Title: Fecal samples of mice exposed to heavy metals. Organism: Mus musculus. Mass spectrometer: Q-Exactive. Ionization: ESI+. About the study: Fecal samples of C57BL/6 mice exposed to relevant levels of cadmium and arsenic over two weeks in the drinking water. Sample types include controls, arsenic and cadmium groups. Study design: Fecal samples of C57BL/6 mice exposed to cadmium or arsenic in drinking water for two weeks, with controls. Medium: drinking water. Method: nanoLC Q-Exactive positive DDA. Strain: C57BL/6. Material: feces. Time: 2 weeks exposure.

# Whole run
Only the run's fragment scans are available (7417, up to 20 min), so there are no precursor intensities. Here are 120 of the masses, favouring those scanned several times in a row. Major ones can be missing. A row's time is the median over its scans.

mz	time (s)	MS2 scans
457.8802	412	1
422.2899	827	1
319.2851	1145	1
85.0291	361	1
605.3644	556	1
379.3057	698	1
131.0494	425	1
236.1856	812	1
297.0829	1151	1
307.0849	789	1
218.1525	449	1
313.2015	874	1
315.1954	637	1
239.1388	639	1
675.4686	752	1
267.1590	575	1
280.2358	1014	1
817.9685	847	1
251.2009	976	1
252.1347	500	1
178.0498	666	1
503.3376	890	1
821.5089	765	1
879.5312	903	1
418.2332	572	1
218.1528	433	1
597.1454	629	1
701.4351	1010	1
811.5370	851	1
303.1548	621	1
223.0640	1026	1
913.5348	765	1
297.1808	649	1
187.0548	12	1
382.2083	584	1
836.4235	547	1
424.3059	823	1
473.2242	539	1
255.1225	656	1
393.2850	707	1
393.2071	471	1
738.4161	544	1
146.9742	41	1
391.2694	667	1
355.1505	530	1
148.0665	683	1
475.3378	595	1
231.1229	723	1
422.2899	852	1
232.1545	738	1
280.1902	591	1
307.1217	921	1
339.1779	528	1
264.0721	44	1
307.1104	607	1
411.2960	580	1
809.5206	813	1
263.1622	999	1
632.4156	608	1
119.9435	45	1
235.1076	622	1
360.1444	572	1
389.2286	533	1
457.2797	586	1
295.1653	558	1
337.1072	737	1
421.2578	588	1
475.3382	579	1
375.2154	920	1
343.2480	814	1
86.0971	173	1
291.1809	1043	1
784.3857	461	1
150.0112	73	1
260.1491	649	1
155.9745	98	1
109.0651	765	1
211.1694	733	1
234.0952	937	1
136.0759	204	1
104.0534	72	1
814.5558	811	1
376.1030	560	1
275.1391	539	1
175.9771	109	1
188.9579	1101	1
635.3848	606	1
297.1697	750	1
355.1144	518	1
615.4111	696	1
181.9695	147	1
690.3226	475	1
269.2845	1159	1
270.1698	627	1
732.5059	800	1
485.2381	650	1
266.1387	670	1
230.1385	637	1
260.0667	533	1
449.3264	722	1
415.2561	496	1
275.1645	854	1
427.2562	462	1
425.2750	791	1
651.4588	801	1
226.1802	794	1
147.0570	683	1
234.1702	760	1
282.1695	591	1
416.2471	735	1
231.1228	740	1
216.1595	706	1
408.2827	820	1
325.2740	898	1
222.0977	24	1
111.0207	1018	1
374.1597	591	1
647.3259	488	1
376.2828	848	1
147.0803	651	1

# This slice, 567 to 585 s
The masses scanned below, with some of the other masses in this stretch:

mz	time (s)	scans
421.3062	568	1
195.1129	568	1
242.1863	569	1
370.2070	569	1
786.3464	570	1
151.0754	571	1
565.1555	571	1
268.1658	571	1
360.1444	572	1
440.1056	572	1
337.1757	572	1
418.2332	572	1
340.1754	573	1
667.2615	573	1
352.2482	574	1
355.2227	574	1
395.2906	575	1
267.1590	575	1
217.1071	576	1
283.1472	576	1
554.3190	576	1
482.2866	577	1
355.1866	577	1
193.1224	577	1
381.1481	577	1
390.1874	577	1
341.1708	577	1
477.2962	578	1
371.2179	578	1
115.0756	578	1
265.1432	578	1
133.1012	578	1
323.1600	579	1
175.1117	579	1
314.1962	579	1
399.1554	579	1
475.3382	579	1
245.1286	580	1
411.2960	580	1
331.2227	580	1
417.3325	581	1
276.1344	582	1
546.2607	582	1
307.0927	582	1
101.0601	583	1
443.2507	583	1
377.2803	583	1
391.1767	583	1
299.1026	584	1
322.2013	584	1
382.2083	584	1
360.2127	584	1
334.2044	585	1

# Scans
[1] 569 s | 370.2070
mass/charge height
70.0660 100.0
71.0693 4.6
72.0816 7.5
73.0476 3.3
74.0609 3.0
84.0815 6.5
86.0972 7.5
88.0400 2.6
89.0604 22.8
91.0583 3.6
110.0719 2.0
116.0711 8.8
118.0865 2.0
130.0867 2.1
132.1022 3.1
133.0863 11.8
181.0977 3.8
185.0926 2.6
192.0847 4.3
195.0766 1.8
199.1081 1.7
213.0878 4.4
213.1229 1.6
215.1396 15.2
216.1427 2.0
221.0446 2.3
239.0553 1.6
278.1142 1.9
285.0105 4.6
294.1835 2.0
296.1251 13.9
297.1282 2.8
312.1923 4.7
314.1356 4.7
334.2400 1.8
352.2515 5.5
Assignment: Tentative formulas, best first: C15H32NO9+ 0.38. Low-mass fragments fit 116.0711 C5H10NO2+, 89.0604 C4H9O2+, 86.0972 C5H12N+, 84.0815 C5H10N+, 72.0816 C4H10N+, 70.0660 C4H8N+. Often a marker: 89.0604 (polyethylene glycol unit), 70.0660 (proline immonium); isomers are possible.

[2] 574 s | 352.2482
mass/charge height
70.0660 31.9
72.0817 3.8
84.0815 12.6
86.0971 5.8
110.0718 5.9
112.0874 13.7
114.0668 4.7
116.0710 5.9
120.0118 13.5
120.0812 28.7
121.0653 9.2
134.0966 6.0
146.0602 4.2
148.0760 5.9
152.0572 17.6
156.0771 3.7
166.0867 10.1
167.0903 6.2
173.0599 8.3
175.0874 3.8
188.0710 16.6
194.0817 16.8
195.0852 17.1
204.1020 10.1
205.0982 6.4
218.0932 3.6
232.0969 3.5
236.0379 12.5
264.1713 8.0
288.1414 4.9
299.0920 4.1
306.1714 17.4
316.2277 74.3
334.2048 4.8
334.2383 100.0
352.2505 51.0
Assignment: Ion C20H34NO4+, likely [M+H]+ of C20H33NO4; structure open. (p = 0.75).
Assigned peaks: 70.0660 = C4H8N+; 84.0815 = C5H10N+; 86.0971 = C5H12N+; 116.0710 = C5H10NO2+; 120.0812 = C8H10N+; 121.0653 = C8H9O+; 134.0966 = C9H12N+; 146.0602 = C9H8NO+; 148.0760 = C9H10NO+; 166.0867 = C9H12NO2+; 173.0599 = C11H9O2+; 188.0710 = C11H10NO2+; 194.0817 = C10H12NO3+; 316.2277 = C20H30NO2+; 334.2383 = C20H32NO3+; 352.2505 = precursor

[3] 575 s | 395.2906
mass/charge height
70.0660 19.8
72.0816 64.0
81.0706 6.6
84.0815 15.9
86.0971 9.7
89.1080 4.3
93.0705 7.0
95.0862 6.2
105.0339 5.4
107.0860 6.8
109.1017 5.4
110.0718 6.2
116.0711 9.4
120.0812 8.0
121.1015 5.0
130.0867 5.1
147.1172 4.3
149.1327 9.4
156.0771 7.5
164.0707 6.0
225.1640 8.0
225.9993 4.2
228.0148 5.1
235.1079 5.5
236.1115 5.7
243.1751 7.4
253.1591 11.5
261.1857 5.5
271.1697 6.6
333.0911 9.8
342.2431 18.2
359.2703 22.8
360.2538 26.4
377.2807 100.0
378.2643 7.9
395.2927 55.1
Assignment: Ion C22H39N2O4+, likely [M+H]+ of C22H38N2O4; structure open. (p = 0.91).
Assigned peaks: 70.0660 = C4H8N+; 72.0816 = C4H10N+; 81.0706 = C6H9+; 84.0815 = C5H10N+; 86.0971 = C5H12N+; 89.1080 = C4H13N2+; 93.0705 = C7H9+; 95.0862 = C7H11+; 105.0339 = C7H5O+; 107.0860 = C8H11+; 109.1017 = C8H13+; 116.0711 = C5H10NO2+; 120.0812 = C8H10N+; 121.1015 = C9H13+; 130.0867 = C6H12NO2+; 147.1172 = C11H15+; 149.1327 = C11H17+; 164.0707 = C9H10NO2+; 261.1857 = C17H25O2+; 342.2431 = C22H32NO2+; 359.2703 = C22H35N2O2+; 360.2538 = C22H34NO3+; 377.2807 = C22H37N2O3+; 378.2643 = C22H36NO4+; 395.2927 = precursor

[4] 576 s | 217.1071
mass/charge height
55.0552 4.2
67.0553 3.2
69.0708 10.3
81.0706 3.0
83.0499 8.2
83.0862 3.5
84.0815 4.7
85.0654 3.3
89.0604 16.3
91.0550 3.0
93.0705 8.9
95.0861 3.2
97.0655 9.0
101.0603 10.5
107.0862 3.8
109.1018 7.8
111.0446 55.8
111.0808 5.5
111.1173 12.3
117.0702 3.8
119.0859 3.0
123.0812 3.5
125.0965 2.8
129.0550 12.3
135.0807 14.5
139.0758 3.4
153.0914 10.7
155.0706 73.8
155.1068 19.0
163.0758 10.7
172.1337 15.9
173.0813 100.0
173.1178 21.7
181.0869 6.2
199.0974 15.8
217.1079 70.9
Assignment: Composition C10H17O5+; not identified further. (p = 0.99).
Assigned peaks: 55.0552 = C4H7+; 69.0708 = C5H9+; 83.0499 = C5H7O+; 89.0604 = C4H9O2+; 93.0705 = C7H9+; 97.0655 = C6H9O+; 101.0603 = C5H9O2+; 109.1018 = C8H13+; 111.0446 = C6H7O2+; 111.0808 = C7H11O+; 111.1173 = C8H15+; 129.0550 = C6H9O3+; 135.0807 = C9H11O+; 153.0914 = C9H13O2+; 155.0706 = C8H11O3+; 155.1068 = C9H15O2+; 163.0758 = C10H11O2+; 173.0813 = C8H13O4+; 173.1178 = C9H17O3+; 181.0869 = C10H13O3+; 199.0974 = C10H15O4+; 217.1079 = precursor

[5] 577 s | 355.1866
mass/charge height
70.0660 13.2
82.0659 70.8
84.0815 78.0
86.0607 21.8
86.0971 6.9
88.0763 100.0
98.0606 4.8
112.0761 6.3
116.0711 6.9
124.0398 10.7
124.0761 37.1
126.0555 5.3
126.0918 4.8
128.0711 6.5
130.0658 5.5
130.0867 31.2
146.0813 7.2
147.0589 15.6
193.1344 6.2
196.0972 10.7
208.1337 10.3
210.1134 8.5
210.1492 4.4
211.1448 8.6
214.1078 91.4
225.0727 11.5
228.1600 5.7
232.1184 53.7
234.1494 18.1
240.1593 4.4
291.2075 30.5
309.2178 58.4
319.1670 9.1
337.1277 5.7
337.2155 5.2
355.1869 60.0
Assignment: Tentative composition C17H27N2O6+. This ion alone may not settle the call. (p = 0.79).
Assigned peaks: 70.0660 = C4H8N+; 82.0659 = C5H8N+; 84.0815 = C5H10N+; 86.0607 = C4H8NO+; 86.0971 = C5H12N+; 88.0763 = C4H10NO+; 98.0606 = C5H8NO+; 112.0761 = C6H10NO+; 116.0711 = C5H10NO2+; 124.0398 = C6H6NO2+; 124.0761 = C7H10NO+; 126.0555 = C6H8NO2+; 126.0918 = C7H12NO+; 128.0711 = C6H10NO2+; 130.0658 = C9H8N+; 130.0867 = C6H12NO2+; 146.0813 = C6H12NO3+; 193.1344 = C11H17N2O+; 196.0972 = C10H14NO3+; 208.1337 = C12H18NO2+; 210.1134 = C11H16NO3+; 210.1492 = C12H20NO2+; 211.1448 = C11H19N2O2+; 214.1078 = C10H16NO4+; 228.1600 = C12H22NO3+; 232.1184 = C10H18NO5+; 234.1494 = C14H20NO2+; 240.1593 = C13H22NO3+; 319.1670 = C17H23N2O4+; 355.1869 = precursor

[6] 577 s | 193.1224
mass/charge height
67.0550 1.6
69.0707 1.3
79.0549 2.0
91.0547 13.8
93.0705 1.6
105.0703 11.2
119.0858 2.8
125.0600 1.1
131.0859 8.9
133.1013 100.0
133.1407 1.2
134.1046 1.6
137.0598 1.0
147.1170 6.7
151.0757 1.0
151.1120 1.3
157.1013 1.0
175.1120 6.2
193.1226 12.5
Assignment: Composition C12H17O2+; not identified further. (p = 1.00).
Assigned peaks: 91.0547 = C7H7+; 105.0703 = C8H9+; 131.0859 = C10H11+; 133.1013 = C10H13+; 147.1170 = C11H15+; 175.1120 = C12H15O+; 193.1226 = precursor

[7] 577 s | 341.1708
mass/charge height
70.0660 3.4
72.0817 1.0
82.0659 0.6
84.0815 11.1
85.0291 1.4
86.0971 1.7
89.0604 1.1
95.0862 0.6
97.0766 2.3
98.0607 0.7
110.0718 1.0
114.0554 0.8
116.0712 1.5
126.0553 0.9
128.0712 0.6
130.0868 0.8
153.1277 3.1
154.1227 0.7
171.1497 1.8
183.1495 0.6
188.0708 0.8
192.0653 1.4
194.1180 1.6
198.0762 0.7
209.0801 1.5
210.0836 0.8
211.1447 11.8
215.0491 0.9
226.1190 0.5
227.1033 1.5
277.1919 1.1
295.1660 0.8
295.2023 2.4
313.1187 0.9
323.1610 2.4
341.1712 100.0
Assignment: Composition C16H25N2O6+; not identified further. (p = 0.91).
Assigned peaks: 70.0660 = C4H8N+; 72.0817 = C4H10N+; 82.0659 = C5H8N+; 84.0815 = C5H10N+; 85.0291 = C4H5O2+; 86.0971 = C5H12N+; 89.0604 = C4H9O2+; 95.0862 = C7H11+; 97.0766 = C5H9N2+; 98.0607 = C5H8NO+; 114.0554 = C5H8NO2+; 116.0712 = C5H10NO2+; 126.0553 = C6H8NO2+; 128.0712 = C6H10NO2+; 130.0868 = C6H12NO2+; 153.1277 = C10H17O+; 154.1227 = C9H16NO+; 171.1497 = C9H19N2O+; 183.1495 = C10H19N2O+; 192.0653 = C10H10NO3+; 194.1180 = C11H16NO2+; 198.0762 = C9H12NO4+; 211.1447 = C11H19N2O2+; 227.1033 = C10H15N2O4+; 295.1660 = C15H23N2O4+; 323.1610 = C16H23N2O5+; 341.1712 = precursor

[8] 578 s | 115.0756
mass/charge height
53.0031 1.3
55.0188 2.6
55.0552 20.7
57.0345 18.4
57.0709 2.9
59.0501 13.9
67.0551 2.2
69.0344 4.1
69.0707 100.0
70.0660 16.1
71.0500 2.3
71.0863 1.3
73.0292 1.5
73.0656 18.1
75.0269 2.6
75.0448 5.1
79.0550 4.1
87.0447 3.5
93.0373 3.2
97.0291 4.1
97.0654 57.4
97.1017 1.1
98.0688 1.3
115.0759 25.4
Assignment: C6H11O2+ fits the precursor's mass; [M+H]+ of C6H10O2. Structure not assigned.
Assigned peaks: 55.0552 = C4H7+; 57.0345 = C3H5O+; 59.0501 = C3H7O+; 69.0344 = C4H5O+; 69.0707 = C5H9+; 73.0656 = C4H9O+; 75.0448 = C3H7O2+; 79.0550 = C6H7+; 97.0654 = C6H9O+; 115.0759 = precursor

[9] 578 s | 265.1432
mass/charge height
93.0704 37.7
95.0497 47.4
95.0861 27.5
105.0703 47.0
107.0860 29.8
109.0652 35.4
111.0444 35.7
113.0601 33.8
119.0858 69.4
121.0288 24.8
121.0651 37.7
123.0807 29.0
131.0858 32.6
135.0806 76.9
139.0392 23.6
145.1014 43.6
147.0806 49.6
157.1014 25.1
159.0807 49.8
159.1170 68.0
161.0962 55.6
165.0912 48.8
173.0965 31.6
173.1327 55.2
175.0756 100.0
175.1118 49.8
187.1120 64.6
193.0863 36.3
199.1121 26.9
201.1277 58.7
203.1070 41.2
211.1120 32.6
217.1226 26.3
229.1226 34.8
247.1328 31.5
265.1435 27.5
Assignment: Composition C15H21O4+; not identified further. (p = 1.00).
Assigned peaks: 93.0704 = C7H9+; 95.0497 = C6H7O+; 95.0861 = C7H11+; 105.0703 = C8H9+; 107.0860 = C8H11+; 109.0652 = C7H9O+; 111.0444 = C6H7O2+; 113.0601 = C6H9O2+; 119.0858 = C9H11+; 121.0288 = C7H5O2+; 121.0651 = C8H9O+; 123.0807 = C8H11O+; 131.0858 = C10H11+; 135.0806 = C9H11O+; 139.0392 = C7H7O3+; 145.1014 = C11H13+; 147.0806 = C10H11O+; 157.1014 = C12H13+; 159.0807 = C11H11O+; 159.1170 = C12H15+; 161.0962 = C11H13O+; 165.0912 = C10H13O2+; 173.0965 = C12H13O+; 173.1327 = C13H17+; 175.0756 = C11H11O2+; 175.1118 = C12H15O+; 187.1120 = C13H15O+; 193.0863 = C11H13O3+; 199.1121 = C14H15O+; 201.1277 = C14H17O+; 203.1070 = C13H15O2+; 211.1120 = C15H15O+; 217.1226 = C14H17O2+; 229.1226 = C15H17O2+; 247.1328 = C15H19O3+; 265.1435 = precursor

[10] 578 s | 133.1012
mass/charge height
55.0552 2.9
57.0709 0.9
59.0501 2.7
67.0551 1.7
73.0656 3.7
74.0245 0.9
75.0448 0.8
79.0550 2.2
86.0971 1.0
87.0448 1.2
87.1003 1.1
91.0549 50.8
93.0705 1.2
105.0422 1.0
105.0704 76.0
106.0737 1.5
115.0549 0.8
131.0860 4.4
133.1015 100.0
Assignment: Composition C10H13+; not identified further. (p = 1.00).
Assigned peaks: 91.0549 = C7H7+; 105.0704 = C8H9+; 133.1015 = precursor

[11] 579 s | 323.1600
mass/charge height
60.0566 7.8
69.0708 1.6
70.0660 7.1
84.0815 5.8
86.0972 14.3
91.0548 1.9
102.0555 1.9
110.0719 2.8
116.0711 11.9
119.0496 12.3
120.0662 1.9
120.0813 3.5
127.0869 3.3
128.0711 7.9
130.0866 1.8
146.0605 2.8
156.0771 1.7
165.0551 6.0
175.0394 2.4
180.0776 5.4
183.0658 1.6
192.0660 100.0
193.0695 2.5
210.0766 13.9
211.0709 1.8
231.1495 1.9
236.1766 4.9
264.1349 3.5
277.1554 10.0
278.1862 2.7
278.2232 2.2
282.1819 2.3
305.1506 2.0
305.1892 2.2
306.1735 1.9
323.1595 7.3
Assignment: Composition C16H23N2O5+; not identified further. (p = 0.97). Likely class: Carboxylic acids and derivatives.
Assigned peaks: 70.0660 = C4H8N+; 84.0815 = C5H10N+; 86.0972 = C5H12N+; 116.0711 = C5H10NO2+; 119.0496 = C8H7O+; 128.0711 = C6H10NO2+; 165.0551 = C9H9O3+; 192.0660 = C10H10NO3+; 210.0766 = C10H12NO4+; 277.1554 = C15H21N2O3+; 323.1595 = precursor

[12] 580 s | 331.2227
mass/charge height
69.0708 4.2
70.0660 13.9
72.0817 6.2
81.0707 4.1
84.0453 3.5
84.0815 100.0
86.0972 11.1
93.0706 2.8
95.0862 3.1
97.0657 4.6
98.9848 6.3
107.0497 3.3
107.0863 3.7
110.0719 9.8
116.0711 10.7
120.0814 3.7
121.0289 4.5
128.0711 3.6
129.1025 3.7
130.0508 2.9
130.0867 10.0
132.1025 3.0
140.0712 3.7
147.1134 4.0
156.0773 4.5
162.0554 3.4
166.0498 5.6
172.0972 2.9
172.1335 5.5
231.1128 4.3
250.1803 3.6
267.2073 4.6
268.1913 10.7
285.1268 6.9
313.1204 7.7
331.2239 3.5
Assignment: Tentative formulas, best first: C16H31N2O5+ 0.22. Low-mass fragments fit 116.0711 C5H10NO2+, 86.0972 C5H12N+, 84.0815 C5H10N+, 72.0817 C4H10N+, 70.0660 C4H8N+. Often a marker: 84.0815 (lysine or pipecolate immonium); isomers are possible.

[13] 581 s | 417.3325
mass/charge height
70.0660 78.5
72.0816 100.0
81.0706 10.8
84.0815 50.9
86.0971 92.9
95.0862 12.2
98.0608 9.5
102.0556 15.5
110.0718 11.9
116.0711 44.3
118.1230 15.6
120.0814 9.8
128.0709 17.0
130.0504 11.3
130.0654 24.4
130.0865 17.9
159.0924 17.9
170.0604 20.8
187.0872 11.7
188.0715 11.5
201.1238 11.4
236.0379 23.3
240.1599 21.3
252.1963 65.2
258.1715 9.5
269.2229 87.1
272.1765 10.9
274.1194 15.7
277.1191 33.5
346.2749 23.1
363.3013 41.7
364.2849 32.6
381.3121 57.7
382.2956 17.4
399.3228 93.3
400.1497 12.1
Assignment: Ion C22H45N2O5+, likely [M+H]+ of C22H44N2O5; structure open. (p = 0.74).
Assigned peaks: 70.0660 = C4H8N+; 72.0816 = C4H10N+; 81.0706 = C6H9+; 84.0815 = C5H10N+; 86.0971 = C5H12N+; 95.0862 = C7H11+; 98.0608 = C5H8NO+; 102.0556 = C4H8NO2+; 116.0711 = C5H10NO2+; 118.1230 = C6H16NO+; 120.0814 = C8H10N+; 128.0709 = C6H10NO2+; 130.0504 = C5H8NO3+; 130.0654 = C9H8N+; 130.0865 = C6H12NO2+; 159.0924 = C10H11N2+; 201.1238 = C9H17N2O3+; 258.1715 = C13H24NO4+; 269.2229 = C15H29N2O2+; 346.2749 = C22H36NO2+; 363.3013 = C22H39N2O2+; 364.2849 = C22H38NO3+; 381.3121 = C22H41N2O3+; 382.2956 = C22H40NO4+; 399.3228 = C22H43N2O4+

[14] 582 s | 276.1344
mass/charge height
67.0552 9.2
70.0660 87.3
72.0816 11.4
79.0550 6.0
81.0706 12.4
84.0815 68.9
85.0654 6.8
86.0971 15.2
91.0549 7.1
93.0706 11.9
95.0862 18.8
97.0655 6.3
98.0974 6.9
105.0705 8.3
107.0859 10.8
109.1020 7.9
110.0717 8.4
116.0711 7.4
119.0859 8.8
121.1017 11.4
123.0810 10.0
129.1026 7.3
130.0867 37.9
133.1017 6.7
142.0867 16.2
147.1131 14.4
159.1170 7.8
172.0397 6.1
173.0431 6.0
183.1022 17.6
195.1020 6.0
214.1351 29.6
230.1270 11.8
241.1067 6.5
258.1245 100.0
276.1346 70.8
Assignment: Composition C14H18N3O3+; not identified further. (p = 0.99).
Assigned peaks: 67.0552 = C5H7+; 70.0660 = C4H8N+; 72.0816 = C4H10N+; 79.0550 = C6H7+; 81.0706 = C6H9+; 84.0815 = C5H10N+; 85.0654 = C5H9O+; 86.0971 = C5H12N+; 91.0549 = C7H7+; 93.0706 = C7H9+; 95.0862 = C7H11+; 97.0655 = C6H9O+; 98.0974 = C6H12N+; 105.0705 = C8H9+; 107.0859 = C8H11+; 109.1020 = C8H13+; 110.0717 = C5H8N3+; 116.0711 = C5H10NO2+; 119.0859 = C9H11+; 121.1017 = C9H13+; 123.0810 = C8H11O+; 129.1026 = C6H13N2O+; 130.0867 = C6H12NO2+; 133.1017 = C10H13+; 142.0867 = C7H12NO2+; 159.1170 = C12H15+; 172.0397 = C10H6NO2+; 183.1022 = C10H15O3+; 195.1020 = C11H15O3+; 214.1351 = C13H16N3+; 258.1245 = C14H16N3O2+; 276.1346 = precursor

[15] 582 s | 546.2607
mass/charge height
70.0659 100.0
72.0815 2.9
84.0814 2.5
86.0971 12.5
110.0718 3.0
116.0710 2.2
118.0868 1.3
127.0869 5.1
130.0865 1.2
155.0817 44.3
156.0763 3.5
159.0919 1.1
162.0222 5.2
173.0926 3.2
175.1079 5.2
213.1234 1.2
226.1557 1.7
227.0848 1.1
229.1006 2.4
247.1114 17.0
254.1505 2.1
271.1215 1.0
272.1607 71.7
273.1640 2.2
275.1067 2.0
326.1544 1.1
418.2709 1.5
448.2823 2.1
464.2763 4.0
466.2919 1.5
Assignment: Low-mass fragments fit 86.0971 C5H12N+, 70.0659 C4H8N+. Often a marker: 70.0659 (proline immonium); isomers are possible.

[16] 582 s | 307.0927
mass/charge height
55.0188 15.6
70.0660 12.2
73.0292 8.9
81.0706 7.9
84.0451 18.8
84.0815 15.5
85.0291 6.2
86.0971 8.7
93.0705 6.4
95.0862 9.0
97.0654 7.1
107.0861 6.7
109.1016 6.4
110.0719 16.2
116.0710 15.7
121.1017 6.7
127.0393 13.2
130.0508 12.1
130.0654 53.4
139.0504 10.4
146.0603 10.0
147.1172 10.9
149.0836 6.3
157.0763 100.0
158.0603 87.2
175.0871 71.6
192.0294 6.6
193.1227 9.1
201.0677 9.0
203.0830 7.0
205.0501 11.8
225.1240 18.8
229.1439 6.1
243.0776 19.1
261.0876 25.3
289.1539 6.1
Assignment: Ion C14H15N2O6+, likely [M+H]+ of C14H14N2O6; structure open. (p = 0.71).
Assigned peaks: 55.0188 = C3H3O+; 70.0660 = C4H8N+; 73.0292 = C3H5O2+; 81.0706 = C6H9+; 84.0451 = C4H6NO+; 84.0815 = C5H10N+; 85.0291 = C4H5O2+; 93.0705 = C7H9+; 95.0862 = C7H11+; 97.0654 = C6H9O+; 107.0861 = C8H11+; 116.0710 = C5H10NO2+; 127.0393 = C6H7O3+; 130.0508 = C5H8NO3+; 130.0654 = C9H8N+; 139.0504 = C6H7N2O2+; 146.0603 = C9H8NO+; 147.1172 = C11H15+; 157.0763 = C10H9N2+; 158.0603 = C10H8NO+; 175.0871 = C10H11N2O+; 192.0294 = C9H6NO4+; 201.0677 = C11H9N2O2+; 203.0830 = C11H11N2O2+; 205.0501 = C11H9O4+; 243.0776 = C13H11N2O3+; 261.0876 = C13H13N2O4+

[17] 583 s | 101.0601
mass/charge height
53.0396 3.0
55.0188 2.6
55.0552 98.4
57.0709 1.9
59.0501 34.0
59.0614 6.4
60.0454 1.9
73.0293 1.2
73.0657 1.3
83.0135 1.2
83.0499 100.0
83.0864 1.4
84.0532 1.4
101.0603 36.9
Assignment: Ion C5H9O2+, likely [M+H]+ of C5H8O2; structure open. (p = 0.96). Likely class: Lactones.
Candidates for C5H8O2 [M+H]+, with the chance of each: 5-valerolactone, O=C1CCCCO1 0.24; pent-2-enoic acid, CCC=CC(=O)O 0.09; 4-ethyloxetan-2-one, CCC1CC(=O)O1 0.05; none of these 0.62
Assigned peaks: 55.0552 = C4H7+; 59.0501 = C3H7O+; 83.0499 = C5H7O+; 101.0603 = precursor

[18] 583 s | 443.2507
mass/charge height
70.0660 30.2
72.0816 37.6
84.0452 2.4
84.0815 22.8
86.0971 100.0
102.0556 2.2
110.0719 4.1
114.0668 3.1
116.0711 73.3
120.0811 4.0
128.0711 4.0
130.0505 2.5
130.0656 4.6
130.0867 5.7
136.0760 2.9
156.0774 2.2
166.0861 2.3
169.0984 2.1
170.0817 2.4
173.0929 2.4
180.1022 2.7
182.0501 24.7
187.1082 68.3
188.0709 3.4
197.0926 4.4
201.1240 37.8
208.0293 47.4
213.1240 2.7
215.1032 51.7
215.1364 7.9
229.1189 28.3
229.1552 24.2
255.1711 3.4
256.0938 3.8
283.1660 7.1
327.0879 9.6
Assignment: Ion C20H35N4O7+, likely [M+H]+ of C20H34N4O7; structure open. (p = 0.97).
Assigned peaks: 70.0660 = C4H8N+; 72.0816 = C4H10N+; 84.0815 = C5H10N+; 86.0971 = C5H12N+; 110.0719 = C5H8N3+; 116.0711 = C5H10NO2+; 130.0656 = C9H8N+; 130.0867 = C6H12NO2+; 187.1082 = C8H15N2O3+; 197.0926 = C9H13N2O3+; 201.1240 = C9H17N2O3+; 215.1032 = C9H15N2O4+; 229.1189 = C10H17N2O4+; 229.1552 = C11H21N2O3+; 283.1660 = C14H23N2O4+

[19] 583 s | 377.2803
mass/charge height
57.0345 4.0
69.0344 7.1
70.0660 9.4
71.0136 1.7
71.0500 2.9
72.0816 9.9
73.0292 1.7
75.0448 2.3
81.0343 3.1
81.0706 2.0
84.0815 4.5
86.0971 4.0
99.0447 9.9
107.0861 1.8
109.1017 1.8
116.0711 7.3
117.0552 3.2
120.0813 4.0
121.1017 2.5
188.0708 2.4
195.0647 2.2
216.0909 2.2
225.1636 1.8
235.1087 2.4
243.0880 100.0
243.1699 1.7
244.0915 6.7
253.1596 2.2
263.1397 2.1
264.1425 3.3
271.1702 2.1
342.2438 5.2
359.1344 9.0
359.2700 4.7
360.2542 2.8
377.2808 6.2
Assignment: Tentative composition C22H37N2O3+.

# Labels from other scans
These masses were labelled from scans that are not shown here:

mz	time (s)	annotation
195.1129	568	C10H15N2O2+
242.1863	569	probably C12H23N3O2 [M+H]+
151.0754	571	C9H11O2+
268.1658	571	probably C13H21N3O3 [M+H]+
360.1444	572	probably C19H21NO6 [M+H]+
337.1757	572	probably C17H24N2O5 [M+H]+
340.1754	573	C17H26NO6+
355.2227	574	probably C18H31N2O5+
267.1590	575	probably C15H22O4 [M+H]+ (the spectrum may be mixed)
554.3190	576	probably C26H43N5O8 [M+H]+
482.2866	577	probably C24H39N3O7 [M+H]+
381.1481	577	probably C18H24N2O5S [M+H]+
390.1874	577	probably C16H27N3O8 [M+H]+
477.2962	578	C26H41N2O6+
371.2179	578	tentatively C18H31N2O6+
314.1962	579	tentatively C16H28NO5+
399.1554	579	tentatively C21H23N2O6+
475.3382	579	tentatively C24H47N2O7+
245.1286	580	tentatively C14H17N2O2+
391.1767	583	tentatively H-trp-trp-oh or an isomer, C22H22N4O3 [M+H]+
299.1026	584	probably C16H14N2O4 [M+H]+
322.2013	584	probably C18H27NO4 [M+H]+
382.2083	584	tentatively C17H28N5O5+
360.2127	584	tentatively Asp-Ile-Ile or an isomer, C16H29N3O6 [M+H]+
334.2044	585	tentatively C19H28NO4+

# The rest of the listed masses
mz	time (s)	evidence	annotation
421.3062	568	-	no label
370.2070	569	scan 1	no label
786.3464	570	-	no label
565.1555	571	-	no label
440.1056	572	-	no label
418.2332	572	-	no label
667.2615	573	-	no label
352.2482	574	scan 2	probably C20H33NO4 [M+H]+
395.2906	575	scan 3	probably C22H38N2O4 [M+H]+
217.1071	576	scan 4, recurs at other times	C10H17O5+ (perhaps background, or a peak's tail)
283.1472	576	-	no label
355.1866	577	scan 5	tentatively C17H27N2O6+
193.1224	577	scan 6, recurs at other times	C12H17O2+ (perhaps background, or a peak's tail)
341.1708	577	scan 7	C16H25N2O6+
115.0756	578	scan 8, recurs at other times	probably C6H10O2 [M+H]+ (perhaps background, or a peak's tail)
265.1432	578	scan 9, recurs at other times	C15H21O4+ (perhaps background, or a peak's tail)
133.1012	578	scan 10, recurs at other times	C10H13+ (perhaps background, or a peak's tail)
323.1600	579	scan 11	C16H23N2O5+
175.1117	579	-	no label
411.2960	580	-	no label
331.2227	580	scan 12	no label
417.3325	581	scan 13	probably C22H44N2O5 [M+H]+
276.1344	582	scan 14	C14H18N3O3+
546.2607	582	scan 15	no label
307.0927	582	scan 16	probably C14H14N2O6 [M+H]+
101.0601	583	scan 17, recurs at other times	probably C5H8O2 [M+H]+ (perhaps background, or a peak's tail)
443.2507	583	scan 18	probably C20H34N4O7 [M+H]+
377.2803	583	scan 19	tentatively C22H37N2O3+